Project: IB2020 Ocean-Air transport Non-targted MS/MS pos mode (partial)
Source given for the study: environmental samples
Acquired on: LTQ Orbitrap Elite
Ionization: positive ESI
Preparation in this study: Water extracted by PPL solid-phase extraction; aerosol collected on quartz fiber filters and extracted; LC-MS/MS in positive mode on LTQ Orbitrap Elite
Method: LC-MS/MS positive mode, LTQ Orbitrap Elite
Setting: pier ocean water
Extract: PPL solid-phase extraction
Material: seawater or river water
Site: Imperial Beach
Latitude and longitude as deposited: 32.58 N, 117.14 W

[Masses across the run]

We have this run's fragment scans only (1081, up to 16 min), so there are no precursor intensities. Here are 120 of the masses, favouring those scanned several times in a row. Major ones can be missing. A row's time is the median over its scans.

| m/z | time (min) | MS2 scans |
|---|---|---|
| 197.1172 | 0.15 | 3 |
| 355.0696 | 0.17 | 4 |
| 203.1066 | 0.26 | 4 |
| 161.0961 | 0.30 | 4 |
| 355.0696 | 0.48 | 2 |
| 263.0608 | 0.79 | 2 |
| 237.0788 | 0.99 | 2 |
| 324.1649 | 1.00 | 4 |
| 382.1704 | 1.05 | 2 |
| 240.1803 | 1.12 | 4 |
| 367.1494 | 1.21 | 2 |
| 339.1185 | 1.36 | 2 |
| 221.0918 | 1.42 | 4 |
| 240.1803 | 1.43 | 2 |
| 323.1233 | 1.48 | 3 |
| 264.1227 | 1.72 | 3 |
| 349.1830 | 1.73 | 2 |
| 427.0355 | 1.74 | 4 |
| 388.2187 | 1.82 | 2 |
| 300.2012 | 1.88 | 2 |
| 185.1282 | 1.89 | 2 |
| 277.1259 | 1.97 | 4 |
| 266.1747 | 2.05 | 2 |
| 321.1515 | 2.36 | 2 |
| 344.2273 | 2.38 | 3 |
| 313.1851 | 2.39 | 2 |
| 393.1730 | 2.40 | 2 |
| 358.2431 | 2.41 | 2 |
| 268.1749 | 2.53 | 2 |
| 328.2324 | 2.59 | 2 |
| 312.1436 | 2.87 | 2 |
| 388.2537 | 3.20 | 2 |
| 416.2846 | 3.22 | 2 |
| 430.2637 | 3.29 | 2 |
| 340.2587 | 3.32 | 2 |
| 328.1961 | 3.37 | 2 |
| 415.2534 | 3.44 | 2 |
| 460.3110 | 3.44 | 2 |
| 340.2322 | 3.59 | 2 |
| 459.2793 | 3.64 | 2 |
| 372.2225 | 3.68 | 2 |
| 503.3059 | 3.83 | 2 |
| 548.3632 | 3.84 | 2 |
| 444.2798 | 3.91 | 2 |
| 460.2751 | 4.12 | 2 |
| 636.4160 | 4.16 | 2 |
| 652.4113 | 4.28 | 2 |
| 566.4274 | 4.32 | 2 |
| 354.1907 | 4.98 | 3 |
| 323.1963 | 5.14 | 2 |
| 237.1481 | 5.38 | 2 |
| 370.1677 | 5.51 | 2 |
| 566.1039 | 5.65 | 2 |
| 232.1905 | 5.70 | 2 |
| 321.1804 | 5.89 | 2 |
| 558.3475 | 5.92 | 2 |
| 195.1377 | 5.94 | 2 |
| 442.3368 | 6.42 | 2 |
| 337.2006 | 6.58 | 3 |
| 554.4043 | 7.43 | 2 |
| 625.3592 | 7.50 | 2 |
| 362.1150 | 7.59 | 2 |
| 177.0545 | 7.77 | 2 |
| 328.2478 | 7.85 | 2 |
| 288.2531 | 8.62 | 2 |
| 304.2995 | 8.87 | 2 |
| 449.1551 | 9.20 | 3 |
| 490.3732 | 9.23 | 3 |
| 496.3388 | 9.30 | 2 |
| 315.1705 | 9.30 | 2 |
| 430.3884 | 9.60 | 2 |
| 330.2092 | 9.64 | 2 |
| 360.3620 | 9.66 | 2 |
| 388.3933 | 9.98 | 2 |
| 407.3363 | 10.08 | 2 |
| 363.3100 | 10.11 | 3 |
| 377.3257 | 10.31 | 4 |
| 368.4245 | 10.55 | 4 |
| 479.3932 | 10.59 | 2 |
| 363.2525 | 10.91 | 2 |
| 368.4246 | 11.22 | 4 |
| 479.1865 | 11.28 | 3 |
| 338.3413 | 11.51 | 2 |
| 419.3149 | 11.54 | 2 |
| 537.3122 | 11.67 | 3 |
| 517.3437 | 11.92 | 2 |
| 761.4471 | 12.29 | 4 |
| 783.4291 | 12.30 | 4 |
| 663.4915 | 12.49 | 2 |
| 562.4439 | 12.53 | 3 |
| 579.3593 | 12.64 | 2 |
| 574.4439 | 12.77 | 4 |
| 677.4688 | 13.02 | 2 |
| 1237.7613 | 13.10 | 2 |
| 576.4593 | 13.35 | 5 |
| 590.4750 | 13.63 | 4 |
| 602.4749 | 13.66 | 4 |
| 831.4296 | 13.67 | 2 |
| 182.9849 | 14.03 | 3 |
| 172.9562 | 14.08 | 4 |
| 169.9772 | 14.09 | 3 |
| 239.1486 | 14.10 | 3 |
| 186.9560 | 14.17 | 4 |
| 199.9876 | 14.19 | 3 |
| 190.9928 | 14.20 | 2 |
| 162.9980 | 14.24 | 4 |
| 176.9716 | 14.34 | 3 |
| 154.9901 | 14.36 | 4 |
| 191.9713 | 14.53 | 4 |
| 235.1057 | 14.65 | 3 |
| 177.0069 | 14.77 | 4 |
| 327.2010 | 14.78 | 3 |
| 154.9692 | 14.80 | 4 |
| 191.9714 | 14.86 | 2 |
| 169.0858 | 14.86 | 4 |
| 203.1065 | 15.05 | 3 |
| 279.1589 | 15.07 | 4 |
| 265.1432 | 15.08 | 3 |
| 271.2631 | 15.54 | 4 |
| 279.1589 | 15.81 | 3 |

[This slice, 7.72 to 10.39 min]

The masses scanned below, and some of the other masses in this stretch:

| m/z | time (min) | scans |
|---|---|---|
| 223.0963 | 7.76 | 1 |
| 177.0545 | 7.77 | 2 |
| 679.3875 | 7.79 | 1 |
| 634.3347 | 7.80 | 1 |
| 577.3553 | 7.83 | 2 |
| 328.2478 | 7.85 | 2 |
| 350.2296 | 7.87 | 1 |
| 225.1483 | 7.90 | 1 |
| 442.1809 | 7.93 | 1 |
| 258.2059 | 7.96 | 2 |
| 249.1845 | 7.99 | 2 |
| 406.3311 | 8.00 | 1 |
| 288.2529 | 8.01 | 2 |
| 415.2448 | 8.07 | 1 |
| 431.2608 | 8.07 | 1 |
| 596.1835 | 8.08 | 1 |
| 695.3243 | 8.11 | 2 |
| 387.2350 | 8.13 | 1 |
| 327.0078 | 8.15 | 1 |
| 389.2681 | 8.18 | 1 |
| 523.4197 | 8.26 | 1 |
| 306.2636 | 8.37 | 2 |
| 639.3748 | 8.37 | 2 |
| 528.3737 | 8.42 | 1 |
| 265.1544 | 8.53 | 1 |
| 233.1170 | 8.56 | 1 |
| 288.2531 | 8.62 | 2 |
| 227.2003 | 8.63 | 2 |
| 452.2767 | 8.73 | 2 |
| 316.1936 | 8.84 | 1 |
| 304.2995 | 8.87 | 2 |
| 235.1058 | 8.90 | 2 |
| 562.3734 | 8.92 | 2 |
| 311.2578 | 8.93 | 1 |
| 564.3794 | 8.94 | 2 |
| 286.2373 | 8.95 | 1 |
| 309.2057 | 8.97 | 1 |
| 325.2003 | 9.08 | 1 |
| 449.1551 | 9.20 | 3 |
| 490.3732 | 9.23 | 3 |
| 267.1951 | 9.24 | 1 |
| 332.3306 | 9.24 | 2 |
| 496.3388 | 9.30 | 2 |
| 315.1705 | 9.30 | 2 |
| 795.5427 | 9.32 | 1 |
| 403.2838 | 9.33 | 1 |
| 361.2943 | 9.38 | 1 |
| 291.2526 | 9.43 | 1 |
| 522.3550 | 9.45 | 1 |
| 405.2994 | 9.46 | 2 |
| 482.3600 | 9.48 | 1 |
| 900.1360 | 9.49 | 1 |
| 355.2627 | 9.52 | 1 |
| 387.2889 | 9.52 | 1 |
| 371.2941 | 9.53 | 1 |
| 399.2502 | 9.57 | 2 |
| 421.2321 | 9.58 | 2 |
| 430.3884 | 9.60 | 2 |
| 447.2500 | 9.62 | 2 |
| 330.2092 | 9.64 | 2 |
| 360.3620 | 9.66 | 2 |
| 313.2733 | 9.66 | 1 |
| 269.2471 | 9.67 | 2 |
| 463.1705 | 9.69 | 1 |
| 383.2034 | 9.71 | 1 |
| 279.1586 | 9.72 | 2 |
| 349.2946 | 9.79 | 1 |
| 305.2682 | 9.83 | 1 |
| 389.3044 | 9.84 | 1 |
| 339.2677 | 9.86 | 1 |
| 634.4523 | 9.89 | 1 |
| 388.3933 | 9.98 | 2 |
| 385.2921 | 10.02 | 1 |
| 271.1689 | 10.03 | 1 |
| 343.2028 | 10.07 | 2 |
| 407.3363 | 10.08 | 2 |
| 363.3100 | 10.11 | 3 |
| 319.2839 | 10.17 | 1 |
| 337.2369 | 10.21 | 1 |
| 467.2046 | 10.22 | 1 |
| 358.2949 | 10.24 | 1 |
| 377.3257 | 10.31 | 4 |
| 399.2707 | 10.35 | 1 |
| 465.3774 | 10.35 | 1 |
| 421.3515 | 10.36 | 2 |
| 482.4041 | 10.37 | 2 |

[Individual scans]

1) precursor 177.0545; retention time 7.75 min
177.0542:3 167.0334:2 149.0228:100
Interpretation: [M+H-H2O]+ of C10H10O4; best candidate, uncertain: Monoethyl phthalate, CCOC(=O)c1ccccc1C(=O)O. (p = 0.63).
Ranked candidates for C10H10O4 [M+H-H2O]+:
- Monoethyl phthalate, CCOC(=O)c1ccccc1C(=O)O: 63%
- not listed: 37%
Fragment ions:
- 149.0228 C8H5O3+
- 177.0542 C10H9O3+ precursor

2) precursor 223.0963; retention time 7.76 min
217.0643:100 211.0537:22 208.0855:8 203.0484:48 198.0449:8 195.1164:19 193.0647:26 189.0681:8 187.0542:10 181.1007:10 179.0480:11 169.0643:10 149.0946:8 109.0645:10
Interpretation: Ion formula C12H15O4+; adduct and structure open. A better scan would help confirm this.

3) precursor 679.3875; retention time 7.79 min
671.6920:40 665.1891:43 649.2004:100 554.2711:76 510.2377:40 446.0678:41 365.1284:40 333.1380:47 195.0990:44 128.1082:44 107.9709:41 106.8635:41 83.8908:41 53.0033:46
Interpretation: Tentative composition C31H60NaO14+. This ion alone may not settle the call.

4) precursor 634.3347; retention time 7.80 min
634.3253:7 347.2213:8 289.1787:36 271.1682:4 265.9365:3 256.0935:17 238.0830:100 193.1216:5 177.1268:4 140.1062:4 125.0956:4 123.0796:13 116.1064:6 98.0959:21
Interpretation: Fragments with one fitting formula: 123.0796 C8H11O+, 116.1064 C6H14NO+, 98.0959 C6H12N+. Tentative formulas, best first: C30H53NO11P+ 0.44; C35H49NNaO8+ 0.24. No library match.

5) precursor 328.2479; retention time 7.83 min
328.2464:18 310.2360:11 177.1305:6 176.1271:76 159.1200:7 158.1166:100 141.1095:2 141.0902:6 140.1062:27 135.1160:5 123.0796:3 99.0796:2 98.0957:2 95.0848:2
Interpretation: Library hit: CC(C)CC1NC(=O)CCCCCCCC(C)OC(=O)CC1O; C18H33NO4; [M+H]+.
Fragment ions:
- 123.0796 C8H11O+
- 135.1160 C10H15+
- 140.1062 C8H14NO+
- 158.1166 C8H16NO2+
- 176.1271 C8H18NO3+
- 310.2360 C18H32NO3+
- 328.2464 C18H34NO4+ precursor

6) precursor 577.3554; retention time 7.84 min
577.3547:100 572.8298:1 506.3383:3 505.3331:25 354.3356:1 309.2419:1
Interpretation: Ion C27H54NaO11+, likely [M+Na]+ of C27H54O11; structure open. (p = 0.90) Likely class: Organooxygen compounds. This ion alone may not settle the call.

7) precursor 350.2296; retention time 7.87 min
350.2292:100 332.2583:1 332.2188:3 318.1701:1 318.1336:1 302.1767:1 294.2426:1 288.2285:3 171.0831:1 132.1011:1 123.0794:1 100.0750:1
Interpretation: Elutes with scan 5, and the two masses fit one molecule, C18H33NO4, as [M+H]+ there and [M+Na]+ here. So this ion is probably C18H33NNaO4+.
Fragment ions:
- 100.0750 C5H10NO+
- 123.0794 C8H11O+
- 132.1011 C6H14NO2+
- 288.2285 C17H31NNaO+
- 332.2188 C18H31NNaO3+
- 350.2292 C18H33NNaO4+ precursor

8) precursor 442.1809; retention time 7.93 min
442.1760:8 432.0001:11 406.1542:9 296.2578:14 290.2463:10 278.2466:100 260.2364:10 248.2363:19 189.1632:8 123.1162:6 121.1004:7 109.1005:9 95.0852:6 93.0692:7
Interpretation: Fragments with one fitting formula: 123.1162 C9H15+, 121.1004 C9H13+, 109.1005 C8H13+, 95.0852 C7H11+, 93.0692 C7H9+. Tentative formulas, best first: C21H33NO5PS+ 0.11. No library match.

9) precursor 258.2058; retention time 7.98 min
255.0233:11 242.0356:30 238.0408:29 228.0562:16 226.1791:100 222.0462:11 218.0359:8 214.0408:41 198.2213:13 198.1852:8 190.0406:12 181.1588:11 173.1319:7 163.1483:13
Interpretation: Tentative composition C14H28NO3+. A better scan would help confirm this.

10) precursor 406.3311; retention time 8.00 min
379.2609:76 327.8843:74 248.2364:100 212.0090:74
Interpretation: Ion C25H44NO3+, likely [M+H]+ of C25H43NO3; structure open.

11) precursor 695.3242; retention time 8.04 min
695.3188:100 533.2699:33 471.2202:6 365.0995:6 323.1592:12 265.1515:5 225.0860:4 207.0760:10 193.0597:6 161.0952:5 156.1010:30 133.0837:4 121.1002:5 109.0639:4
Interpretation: Tentative composition C33H52NaO14+. A better scan would help confirm this. (p = 0.75).
Fragment ions:
- 109.0639 C7H9O+
- 121.1002 C9H13+
- 161.0952 C11H13O+
- 323.1592 C19H24NaO3+
- 365.0995 C21H17O6+
- 471.2202 C23H35O10+
- 533.2699 C27H42NaO9+
- 695.3188 C33H52NaO14+ precursor

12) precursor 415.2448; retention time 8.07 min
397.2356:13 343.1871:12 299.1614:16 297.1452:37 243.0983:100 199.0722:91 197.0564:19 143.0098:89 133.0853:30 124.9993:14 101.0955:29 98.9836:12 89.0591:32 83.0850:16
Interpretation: Ion C18H40O8P+, likely [M+H]+ of C18H39O8P; structure open. (p = 0.97). Likely class: Organic phosphoric acids and derivatives.
Ranked candidates for C18H39O8P [M+H]+:
- bis(2-butoxyethyl) 2-(3-hydroxybutoxy)ethyl phosphate, CCCCOCCOP(=O)(OCCOCCCC)OCCOCCC(C)O: 24%
- bis(2-butoxyethyl) 2-(4-hydroxybutoxy)ethyl phosphate, CCCCOCCOP(=O)(OCCOCCCC)OCCOCCCCO: 10%
- bis(2-butoxyethyl) 2-(2-hydroxybutoxy)ethyl phosphate, CCCCOCCOP(=O)(OCCOCCCC)OCCOCC(O)CC (in silico): 5%
- not listed: 61%
Fragment ions:
- 83.0850 C6H11+
- 89.0591 C4H9O2+
- 98.9836 H4O4P+
- 101.0955 C6H13O+
- 124.9993 C2H6O4P+
- 133.0853 C6H13O3+
- 143.0098 C2H8O5P+
- 197.0564 C6H14O5P+
- 199.0722 C6H16O5P+
- 243.0983 C8H20O6P+
- 297.1452 C12H26O6P+
- 299.1614 C12H28O6P+
- 343.1871 C14H32O7P+

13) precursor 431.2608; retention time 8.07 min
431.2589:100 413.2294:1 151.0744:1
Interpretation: Tentative composition C20H40NaO8+. This ion alone may not settle the call.

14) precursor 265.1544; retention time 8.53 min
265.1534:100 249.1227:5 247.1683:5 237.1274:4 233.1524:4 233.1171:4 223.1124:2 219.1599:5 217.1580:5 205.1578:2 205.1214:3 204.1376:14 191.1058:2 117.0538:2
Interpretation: Tentative composition C14H21N2O3+.

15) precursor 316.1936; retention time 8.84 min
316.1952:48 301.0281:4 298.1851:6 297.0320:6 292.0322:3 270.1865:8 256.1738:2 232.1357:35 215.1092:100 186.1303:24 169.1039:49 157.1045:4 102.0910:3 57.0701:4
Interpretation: Ion C16H30NO3S+, likely [M+H]+ of C16H29NO3S; structure open. (p = 0.90).
Fragment ions:
- 157.1045 C9H17S+
- 169.1039 C10H17S+
- 186.1303 C10H20NS+
- 215.1092 C11H19O2S+
- 232.1357 C11H22NO2S+
- 270.1865 C15H28NOS+
- 316.1952 C16H30NO3S+ precursor

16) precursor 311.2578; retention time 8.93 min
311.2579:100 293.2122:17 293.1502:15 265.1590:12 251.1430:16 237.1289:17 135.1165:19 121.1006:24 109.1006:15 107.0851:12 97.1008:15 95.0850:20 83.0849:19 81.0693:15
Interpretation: Ion formula C19H35O3+; adduct and structure open. (p = 1.00).
Fragment ions:
- 81.0693 C6H9+
- 83.0849 C6H11+
- 95.0850 C7H11+
- 97.1008 C7H13+
- 107.0851 C8H11+
- 109.1006 C8H13+
- 121.1006 C9H13+
- 135.1165 C10H15+
- 311.2579 C19H35O3+ precursor

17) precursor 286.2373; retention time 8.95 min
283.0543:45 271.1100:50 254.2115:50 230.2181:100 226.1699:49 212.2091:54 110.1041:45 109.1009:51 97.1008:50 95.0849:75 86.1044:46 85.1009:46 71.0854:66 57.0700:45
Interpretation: Fragments with one fitting formula: 109.1009 C8H13+, 97.1008 C7H13+, 95.0849 C7H11+, 85.1009 C6H13+, 71.0854 C5H11+, 57.0700 C4H9+. No confident formula. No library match.

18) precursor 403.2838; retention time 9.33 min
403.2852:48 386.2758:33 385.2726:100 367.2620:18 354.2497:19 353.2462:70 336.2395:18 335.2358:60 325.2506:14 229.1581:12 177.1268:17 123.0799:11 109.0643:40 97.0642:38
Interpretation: Ion formula C25H39O4+; adduct and structure open. (p = 1.00). Likely class: Steroids and steroid derivatives.
Fragment ions:
- 97.0642 C6H9O+
- 109.0643 C7H9O+
- 123.0799 C8H11O+
- 177.1268 C12H17O+
- 229.1581 C16H21O+
- 325.2506 C23H33O+
- 335.2358 C24H31O+
- 353.2462 C24H33O2+
- 367.2620 C25H35O2+
- 385.2726 C25H37O3+
- 403.2852 C25H39O4+ precursor

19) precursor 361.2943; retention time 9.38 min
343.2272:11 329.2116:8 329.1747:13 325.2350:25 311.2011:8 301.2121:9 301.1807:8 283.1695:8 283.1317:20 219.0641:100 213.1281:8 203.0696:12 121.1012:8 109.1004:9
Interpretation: Fragments with one fitting formula: 121.1012 C9H13+, 109.1004 C8H13+. No confident formula. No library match.

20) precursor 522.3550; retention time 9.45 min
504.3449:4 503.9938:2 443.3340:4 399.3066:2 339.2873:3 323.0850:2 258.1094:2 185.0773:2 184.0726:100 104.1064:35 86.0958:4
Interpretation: Lipid: LPC 18:1 (C26H52NO7P, [M+H]+).
Fragment ions:
- 86.0958 C5H12N+
- 104.1064 C5H14NO+
- 184.0726 C5H15NO4P+

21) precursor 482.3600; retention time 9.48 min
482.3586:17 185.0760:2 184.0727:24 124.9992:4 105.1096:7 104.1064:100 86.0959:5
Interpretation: LPC O-16:0, C24H52NO6P, [M+H]+ (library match). (ether lysophosphatidylcholine).
Fragment ions:
- 86.0959 C5H12N+
- 104.1064 C5H14NO+
- 124.9992 C2H6O4P+
- 184.0727 C5H15NO4P+
- 482.3586 C24H53NO6P+ precursor

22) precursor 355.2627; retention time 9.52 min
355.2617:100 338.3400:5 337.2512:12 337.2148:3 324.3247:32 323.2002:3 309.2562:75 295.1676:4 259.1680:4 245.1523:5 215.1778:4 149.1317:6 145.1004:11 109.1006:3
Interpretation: Ion C24H35O2+, likely [M+H-2H2O]+ of C24H38O4; structure open. (p = 0.93).
Ranked candidates for C24H38O4 [M+H-2H2O]+:
- 12-Ketolithocholic acid, CC(CCC(=O)O)C1CCC2C3CCC4CC(O)CCC4(C)C3CC(=O)C12C: 35%
- CC(CC(O)C(=O)O)C1CCC2C3CCC4CCCCC4(C)C3CC(=O)C12C: 5%
- 7beta-Hydroxy-12-oxo-5beta-cholan-24-oic Acid, CC(CCC(=O)O)C1CCC2C3C(O)CC4CCCCC4(C)C3CC(=O)C12C: 4%
- CC(CCC(=O)O)C1CCC2C3CCC4CCCC(O)C4(C)C3CC(=O)C12C: 3%
- not listed: 53%
Fragment ions:
- 109.1006 C8H13+
- 145.1004 C11H13+
- 149.1317 C11H17+
- 215.1778 C16H23+
- 245.1523 C16H21O2+
- 259.1680 C17H23O2+
- 309.2562 C23H33+
- 337.2512 C24H33O+
- 355.2617 C24H35O2+ precursor

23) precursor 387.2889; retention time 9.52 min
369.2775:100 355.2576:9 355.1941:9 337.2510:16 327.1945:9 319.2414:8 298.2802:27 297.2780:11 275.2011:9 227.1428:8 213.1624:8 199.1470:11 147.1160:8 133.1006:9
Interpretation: Likely Cholic Acid, Methyl Ester, COC(=O)CCC(C)C1CCC2C3C(O)CC4CC(O)CCC4(C)C3CC(O)C12C or a close isomer (C25H42O5, [M+H-2H2O]+). (p = 0.80). Likely class: Steroids and steroid derivatives.
Ranked candidates for C25H42O5 [M+H-2H2O]+:
- Cholic Acid, Methyl Ester, COC(=O)CCC(C)C1CCC2C3C(O)CC4CC(O)CCC4(C)C3CC(O)C12C: 35%
- not listed: 65%
Fragment ions:
- 133.1006 C10H13+
- 147.1160 C11H15+
- 199.1470 C15H19+
- 213.1624 C16H21+
- 227.1428 C16H19O+
- 319.2414 C24H31+
- 337.2510 C24H33O+
- 369.2775 C25H37O2+

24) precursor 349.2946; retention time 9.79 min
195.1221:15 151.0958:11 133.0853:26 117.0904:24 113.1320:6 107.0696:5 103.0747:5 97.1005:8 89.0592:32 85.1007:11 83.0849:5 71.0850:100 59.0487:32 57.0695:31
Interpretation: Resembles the [M+H]+ spectrum of 3,6,9,12-Tetraoxatetracosan-1-ol (CCCCCCCCCCCCOCCOCCOCCOCCO, m/z 363.3105); the precursor differs by -CH2. Ion C19H41O5+, neutral C19H40O5. The link is tentative.
Fragment ions:
- 57.0695 C4H9+
- 59.0487 C3H7O+
- 71.0850 C5H11+
- 83.0849 C6H11+
- 85.1007 C6H13+
- 97.1005 C7H13+
- 103.0747 C5H11O2+
- 107.0696 C4H11O3+
- 113.1320 C8H17+
- 117.0904 C6H13O2+
- 151.0958 C6H15O4+
- 195.1221 C8H19O5+

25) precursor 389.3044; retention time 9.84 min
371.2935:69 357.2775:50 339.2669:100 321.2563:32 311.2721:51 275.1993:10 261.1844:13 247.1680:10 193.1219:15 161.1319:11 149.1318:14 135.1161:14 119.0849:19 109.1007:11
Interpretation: Ion formula C25H41O3+; adduct and structure open. (p = 1.00). Likely class: Steroids and steroid derivatives.
Fragment ions:
- 109.1007 C8H13+
- 119.0849 C9H11+
- 135.1161 C10H15+
- 149.1318 C11H17+
- 161.1319 C12H17+
- 193.1219 C12H17O2+
- 247.1680 C16H23O2+
- 261.1844 C17H25O2+
- 275.1993 C18H27O2+
- 311.2721 C23H35+
- 321.2563 C24H33+
- 339.2669 C24H35O+
- 357.2775 C24H37O2+
- 371.2935 C25H39O2+

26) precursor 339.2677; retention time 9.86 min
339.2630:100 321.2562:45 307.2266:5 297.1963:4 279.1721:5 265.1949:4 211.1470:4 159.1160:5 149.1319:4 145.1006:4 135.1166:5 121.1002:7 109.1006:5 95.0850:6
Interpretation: Precursor loses H2O to 321.2562. Tentative formulas, best first: C24H35O+ 0.97. If C24H35O+: fragment formulas: 321.2562 C24H33+, 211.1470 C16H19+, 159.1160 C12H15+, 149.1319 C11H17+, 145.1006 C11H13+, 135.1166 C10H15+, 121.1002 C9H13+, 109.1006 C8H13+, 95.0850 C7H11+. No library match.

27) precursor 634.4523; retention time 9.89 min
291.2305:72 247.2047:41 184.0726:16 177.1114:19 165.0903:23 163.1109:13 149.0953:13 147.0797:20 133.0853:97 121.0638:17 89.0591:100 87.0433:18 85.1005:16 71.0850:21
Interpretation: Ion formula C33H64NO10+; adduct and structure open. (p = 1.00).
Fragment ions:
- 71.0850 C5H11+
- 85.1005 C6H13+
- 87.0433 C4H7O2+
- 89.0591 C4H9O2+
- 121.0638 C8H9O+
- 133.0853 C6H13O3+
- 147.0797 C10H11O+
- 149.0953 C10H13O+
- 163.1109 C11H15O+
- 165.0903 C10H13O2+
- 177.1114 C8H17O4+
- 247.2047 C17H27O+
- 291.2305 C19H31O2+

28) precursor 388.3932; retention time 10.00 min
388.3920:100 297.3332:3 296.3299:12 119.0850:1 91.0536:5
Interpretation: N-Benzyldimethylstearyl ammonium, CCCCCCCCCCCCCCCCCC[N+](C)(C)Cc1ccccc1 or a close isomer (C27H50N, [M]+). (p = 0.95). Likely class: Benzene and substituted derivatives.
Fragment ions:
- 91.0536 C7H7+
- 119.0850 C9H11+
- 296.3299 C20H42N+
- 388.3920 C27H50N+ precursor

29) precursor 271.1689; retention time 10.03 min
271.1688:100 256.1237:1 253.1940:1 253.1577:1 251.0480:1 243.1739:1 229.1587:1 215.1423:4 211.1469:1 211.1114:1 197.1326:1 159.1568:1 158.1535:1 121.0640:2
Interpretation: Ion formula C18H23O2+; adduct and structure open. (p = 0.98).
Fragment ions:
- 121.0640 C8H9O+
- 211.1114 C15H15O+
- 211.1469 C16H19+
- 215.1423 C15H19O+
- 243.1739 C17H23O+
- 253.1577 C18H21O+
- 271.1688 C18H23O2+ precursor

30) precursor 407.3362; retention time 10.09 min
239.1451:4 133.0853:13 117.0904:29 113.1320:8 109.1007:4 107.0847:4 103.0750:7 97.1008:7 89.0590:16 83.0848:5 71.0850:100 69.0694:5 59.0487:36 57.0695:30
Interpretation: Ion C22H47O6+, likely [M+H]+ of C22H46O6; structure open. (p = 0.97). Likely class: Organooxygen compounds.
Fragment ions:
- 57.0695 C4H9+
- 59.0487 C3H7O+
- 69.0694 C5H9+
- 71.0850 C5H11+
- 83.0848 C6H11+
- 97.1008 C7H13+
- 103.0750 C5H11O2+
- 109.1007 C8H13+
- 113.1320 C8H17+
- 117.0904 C6H13O2+

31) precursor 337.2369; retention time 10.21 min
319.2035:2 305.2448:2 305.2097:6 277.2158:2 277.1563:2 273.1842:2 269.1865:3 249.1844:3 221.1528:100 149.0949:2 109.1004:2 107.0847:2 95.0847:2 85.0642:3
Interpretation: Ion C20H33O4+, likely [M+H]+ of C20H32O4; structure open. (p = 0.91).
Fragment ions:
- 221.1528 C14H21O2+
- 305.2097 C19H29O3+

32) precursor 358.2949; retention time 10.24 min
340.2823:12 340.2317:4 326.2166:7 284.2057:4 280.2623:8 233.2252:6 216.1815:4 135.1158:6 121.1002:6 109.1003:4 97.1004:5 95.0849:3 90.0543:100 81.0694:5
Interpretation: Ion formula C20H40NO4+; adduct and structure open. (p = 1.00). Likely class: Carboxylic acids and derivatives.
Fragment ions:
- 81.0694 C6H9+
- 90.0543 C3H8NO2+
- 97.1004 C7H13+
- 121.1002 C9H13+
- 135.1158 C10H15+
- 233.2252 C17H29+
- 280.2623 C18H34NO+
- 340.2823 C20H38NO3+

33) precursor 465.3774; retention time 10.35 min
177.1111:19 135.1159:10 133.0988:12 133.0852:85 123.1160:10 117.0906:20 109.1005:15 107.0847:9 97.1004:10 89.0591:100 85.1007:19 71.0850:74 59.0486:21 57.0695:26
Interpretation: Ion C25H53O7+, likely [M+H]+ of C25H52O7; structure open. (p = 0.91). Likely class: Organooxygen compounds.
Fragment ions:
- 57.0695 C4H9+
- 59.0486 C3H7O+
- 71.0850 C5H11+
- 85.1007 C6H13+
- 97.1004 C7H13+
- 107.0847 C8H11+
- 109.1005 C8H13+
- 117.0906 C6H13O2+
- 123.1160 C9H15+
- 135.1159 C10H15+

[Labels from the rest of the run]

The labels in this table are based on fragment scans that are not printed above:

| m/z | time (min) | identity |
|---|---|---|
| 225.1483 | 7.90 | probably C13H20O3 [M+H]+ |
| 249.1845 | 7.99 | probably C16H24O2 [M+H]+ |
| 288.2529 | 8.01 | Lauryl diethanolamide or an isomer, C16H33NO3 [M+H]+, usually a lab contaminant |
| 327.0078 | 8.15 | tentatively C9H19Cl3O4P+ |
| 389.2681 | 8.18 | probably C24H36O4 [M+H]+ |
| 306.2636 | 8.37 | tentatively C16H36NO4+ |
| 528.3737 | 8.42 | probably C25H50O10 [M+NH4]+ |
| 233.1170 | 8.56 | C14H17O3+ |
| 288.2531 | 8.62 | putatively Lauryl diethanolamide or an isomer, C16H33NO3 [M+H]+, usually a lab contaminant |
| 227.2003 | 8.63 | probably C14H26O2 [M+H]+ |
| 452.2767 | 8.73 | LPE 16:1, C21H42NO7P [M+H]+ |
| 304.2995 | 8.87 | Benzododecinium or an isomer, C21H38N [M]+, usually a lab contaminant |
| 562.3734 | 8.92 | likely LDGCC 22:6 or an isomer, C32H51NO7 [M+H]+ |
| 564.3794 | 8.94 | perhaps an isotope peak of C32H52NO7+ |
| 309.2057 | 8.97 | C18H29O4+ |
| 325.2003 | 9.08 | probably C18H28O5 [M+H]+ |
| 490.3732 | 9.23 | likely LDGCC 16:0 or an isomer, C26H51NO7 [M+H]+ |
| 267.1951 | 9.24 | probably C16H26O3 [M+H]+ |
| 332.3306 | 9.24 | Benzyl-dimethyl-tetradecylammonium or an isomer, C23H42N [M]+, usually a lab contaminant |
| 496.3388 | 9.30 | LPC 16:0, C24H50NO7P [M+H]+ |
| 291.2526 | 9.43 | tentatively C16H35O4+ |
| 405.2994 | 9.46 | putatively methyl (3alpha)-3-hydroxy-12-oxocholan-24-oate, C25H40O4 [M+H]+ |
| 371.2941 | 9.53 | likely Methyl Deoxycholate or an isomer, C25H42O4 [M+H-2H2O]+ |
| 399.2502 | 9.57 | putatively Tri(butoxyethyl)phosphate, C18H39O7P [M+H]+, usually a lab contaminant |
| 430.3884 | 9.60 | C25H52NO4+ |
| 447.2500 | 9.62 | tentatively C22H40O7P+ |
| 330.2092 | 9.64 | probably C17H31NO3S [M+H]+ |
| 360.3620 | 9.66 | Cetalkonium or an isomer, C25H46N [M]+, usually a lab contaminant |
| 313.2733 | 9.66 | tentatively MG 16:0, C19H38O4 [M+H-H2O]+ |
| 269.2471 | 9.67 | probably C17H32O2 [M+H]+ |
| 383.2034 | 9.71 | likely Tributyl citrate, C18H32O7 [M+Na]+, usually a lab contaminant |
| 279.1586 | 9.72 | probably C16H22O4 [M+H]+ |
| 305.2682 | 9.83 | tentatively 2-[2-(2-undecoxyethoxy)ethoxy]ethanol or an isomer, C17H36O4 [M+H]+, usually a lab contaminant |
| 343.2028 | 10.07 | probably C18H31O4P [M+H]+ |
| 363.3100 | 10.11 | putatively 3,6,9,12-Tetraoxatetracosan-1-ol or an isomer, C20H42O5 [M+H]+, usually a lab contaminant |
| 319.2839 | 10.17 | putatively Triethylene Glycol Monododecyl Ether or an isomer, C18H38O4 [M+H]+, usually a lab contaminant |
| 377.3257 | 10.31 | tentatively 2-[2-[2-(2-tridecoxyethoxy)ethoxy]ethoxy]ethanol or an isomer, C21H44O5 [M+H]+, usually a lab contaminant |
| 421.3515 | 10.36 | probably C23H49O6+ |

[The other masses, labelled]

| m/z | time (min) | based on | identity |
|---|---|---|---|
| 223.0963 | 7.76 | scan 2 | probably C12H15O4+ |
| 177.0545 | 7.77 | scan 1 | tentatively Monoethyl phthalate, C10H10O4 [M+H-H2O]+, usually a lab contaminant |
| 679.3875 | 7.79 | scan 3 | tentatively C31H60NaO14+ |
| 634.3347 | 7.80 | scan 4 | unlabelled |
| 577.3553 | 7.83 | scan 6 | probably C27H54O11 [M+Na]+ |
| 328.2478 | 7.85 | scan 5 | putatively CC(C)CC1NC(=O)CCCCCCCC(C)OC(=O)CC1O, C18H33NO4 [M+H]+ |
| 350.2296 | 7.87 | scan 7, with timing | probably [M+Na]+ of the molecule that gives 328.2478 (putatively CC(C)CC1NC(=O)CCCCCCCC(C)OC(=O)CC1O) |
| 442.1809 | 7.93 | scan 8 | unlabelled |
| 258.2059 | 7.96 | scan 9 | tentatively C14H28NO3+ |
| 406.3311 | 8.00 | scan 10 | probably C25H43NO3 [M+H]+ |
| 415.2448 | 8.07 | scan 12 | probably C18H39O8P [M+H]+ |
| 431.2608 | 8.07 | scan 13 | tentatively C20H40NaO8+ |
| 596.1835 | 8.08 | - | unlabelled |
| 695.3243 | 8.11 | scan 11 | tentatively C33H52NaO14+ |
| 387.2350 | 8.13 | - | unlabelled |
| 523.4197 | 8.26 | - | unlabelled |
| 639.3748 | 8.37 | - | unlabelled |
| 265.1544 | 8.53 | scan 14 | tentatively C14H21N2O3+ |
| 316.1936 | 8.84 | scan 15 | probably C16H29NO3S [M+H]+ |
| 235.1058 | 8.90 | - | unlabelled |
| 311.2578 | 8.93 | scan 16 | C19H35O3+ |
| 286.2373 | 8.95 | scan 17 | unlabelled |
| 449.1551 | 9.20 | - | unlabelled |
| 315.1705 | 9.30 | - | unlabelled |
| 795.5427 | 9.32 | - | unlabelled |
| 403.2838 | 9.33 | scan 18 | C25H39O4+ |
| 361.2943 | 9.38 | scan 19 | unlabelled |
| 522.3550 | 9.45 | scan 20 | LPC 18:1, C26H52NO7P [M+H]+ |
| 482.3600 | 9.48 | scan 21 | putatively LPC O-16:0, C24H52NO6P [M+H]+ |
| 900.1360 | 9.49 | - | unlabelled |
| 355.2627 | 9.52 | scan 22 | probably C24H38O4 [M+H-2H2O]+ |
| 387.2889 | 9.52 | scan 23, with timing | likely Cholic Acid, Methyl Ester or an isomer, C25H42O5 [M+H-2H2O]+, though it may just be [M+H-H2O]+ of the molecule that gives 405.2994 (C25H40O4) |
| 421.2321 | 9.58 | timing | probably [M+Na]+ of the molecule that gives 399.2502 (putatively Tri(butoxyethyl)phosphate), usually a lab contaminant |
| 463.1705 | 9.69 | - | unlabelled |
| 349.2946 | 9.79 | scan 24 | probably C19H40O5 [M+H]+ |
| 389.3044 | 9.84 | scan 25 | C25H41O3+ |
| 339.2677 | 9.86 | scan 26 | unlabelled |
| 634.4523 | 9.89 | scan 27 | C33H64NO10+ |
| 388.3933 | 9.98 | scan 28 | N-Benzyldimethylstearyl ammonium or an isomer, C27H50N [M]+, usually a lab contaminant |
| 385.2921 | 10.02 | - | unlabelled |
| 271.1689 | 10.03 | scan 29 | C18H23O2+ |
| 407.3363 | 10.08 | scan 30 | probably C22H46O6 [M+H]+, in a PEG-type series, so probably a contaminant |
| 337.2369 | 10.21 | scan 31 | probably C20H32O4 [M+H]+ |
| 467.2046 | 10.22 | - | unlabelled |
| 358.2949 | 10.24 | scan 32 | C20H40NO4+ |
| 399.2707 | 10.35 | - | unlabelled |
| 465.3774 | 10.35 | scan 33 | probably C25H52O7 [M+H]+ |
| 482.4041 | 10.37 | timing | probably [M+NH4]+ of the molecule that gives 465.3774 (C25H52O7) |

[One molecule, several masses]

- At 7.85 min, 2 masses probably come from one molecule, putatively CC(C)CC1NC(=O)CCCCCCCC(C)OC(=O)CC1O (C18H33NO4): 328.2478 [M+H]+ and 350.2296 [M+Na]+.
- At 9.57 min, 2 masses probably come from one molecule, putatively Tri(butoxyethyl)phosphate (C18H39O7P), usually a lab contaminant: 399.2502 [M+H]+ and 421.2321 [M+Na]+.
- At 10.35 min, 2 masses probably come from one molecule, C25H52O7: 465.3774 [M+H]+ and 482.4041 [M+NH4]+.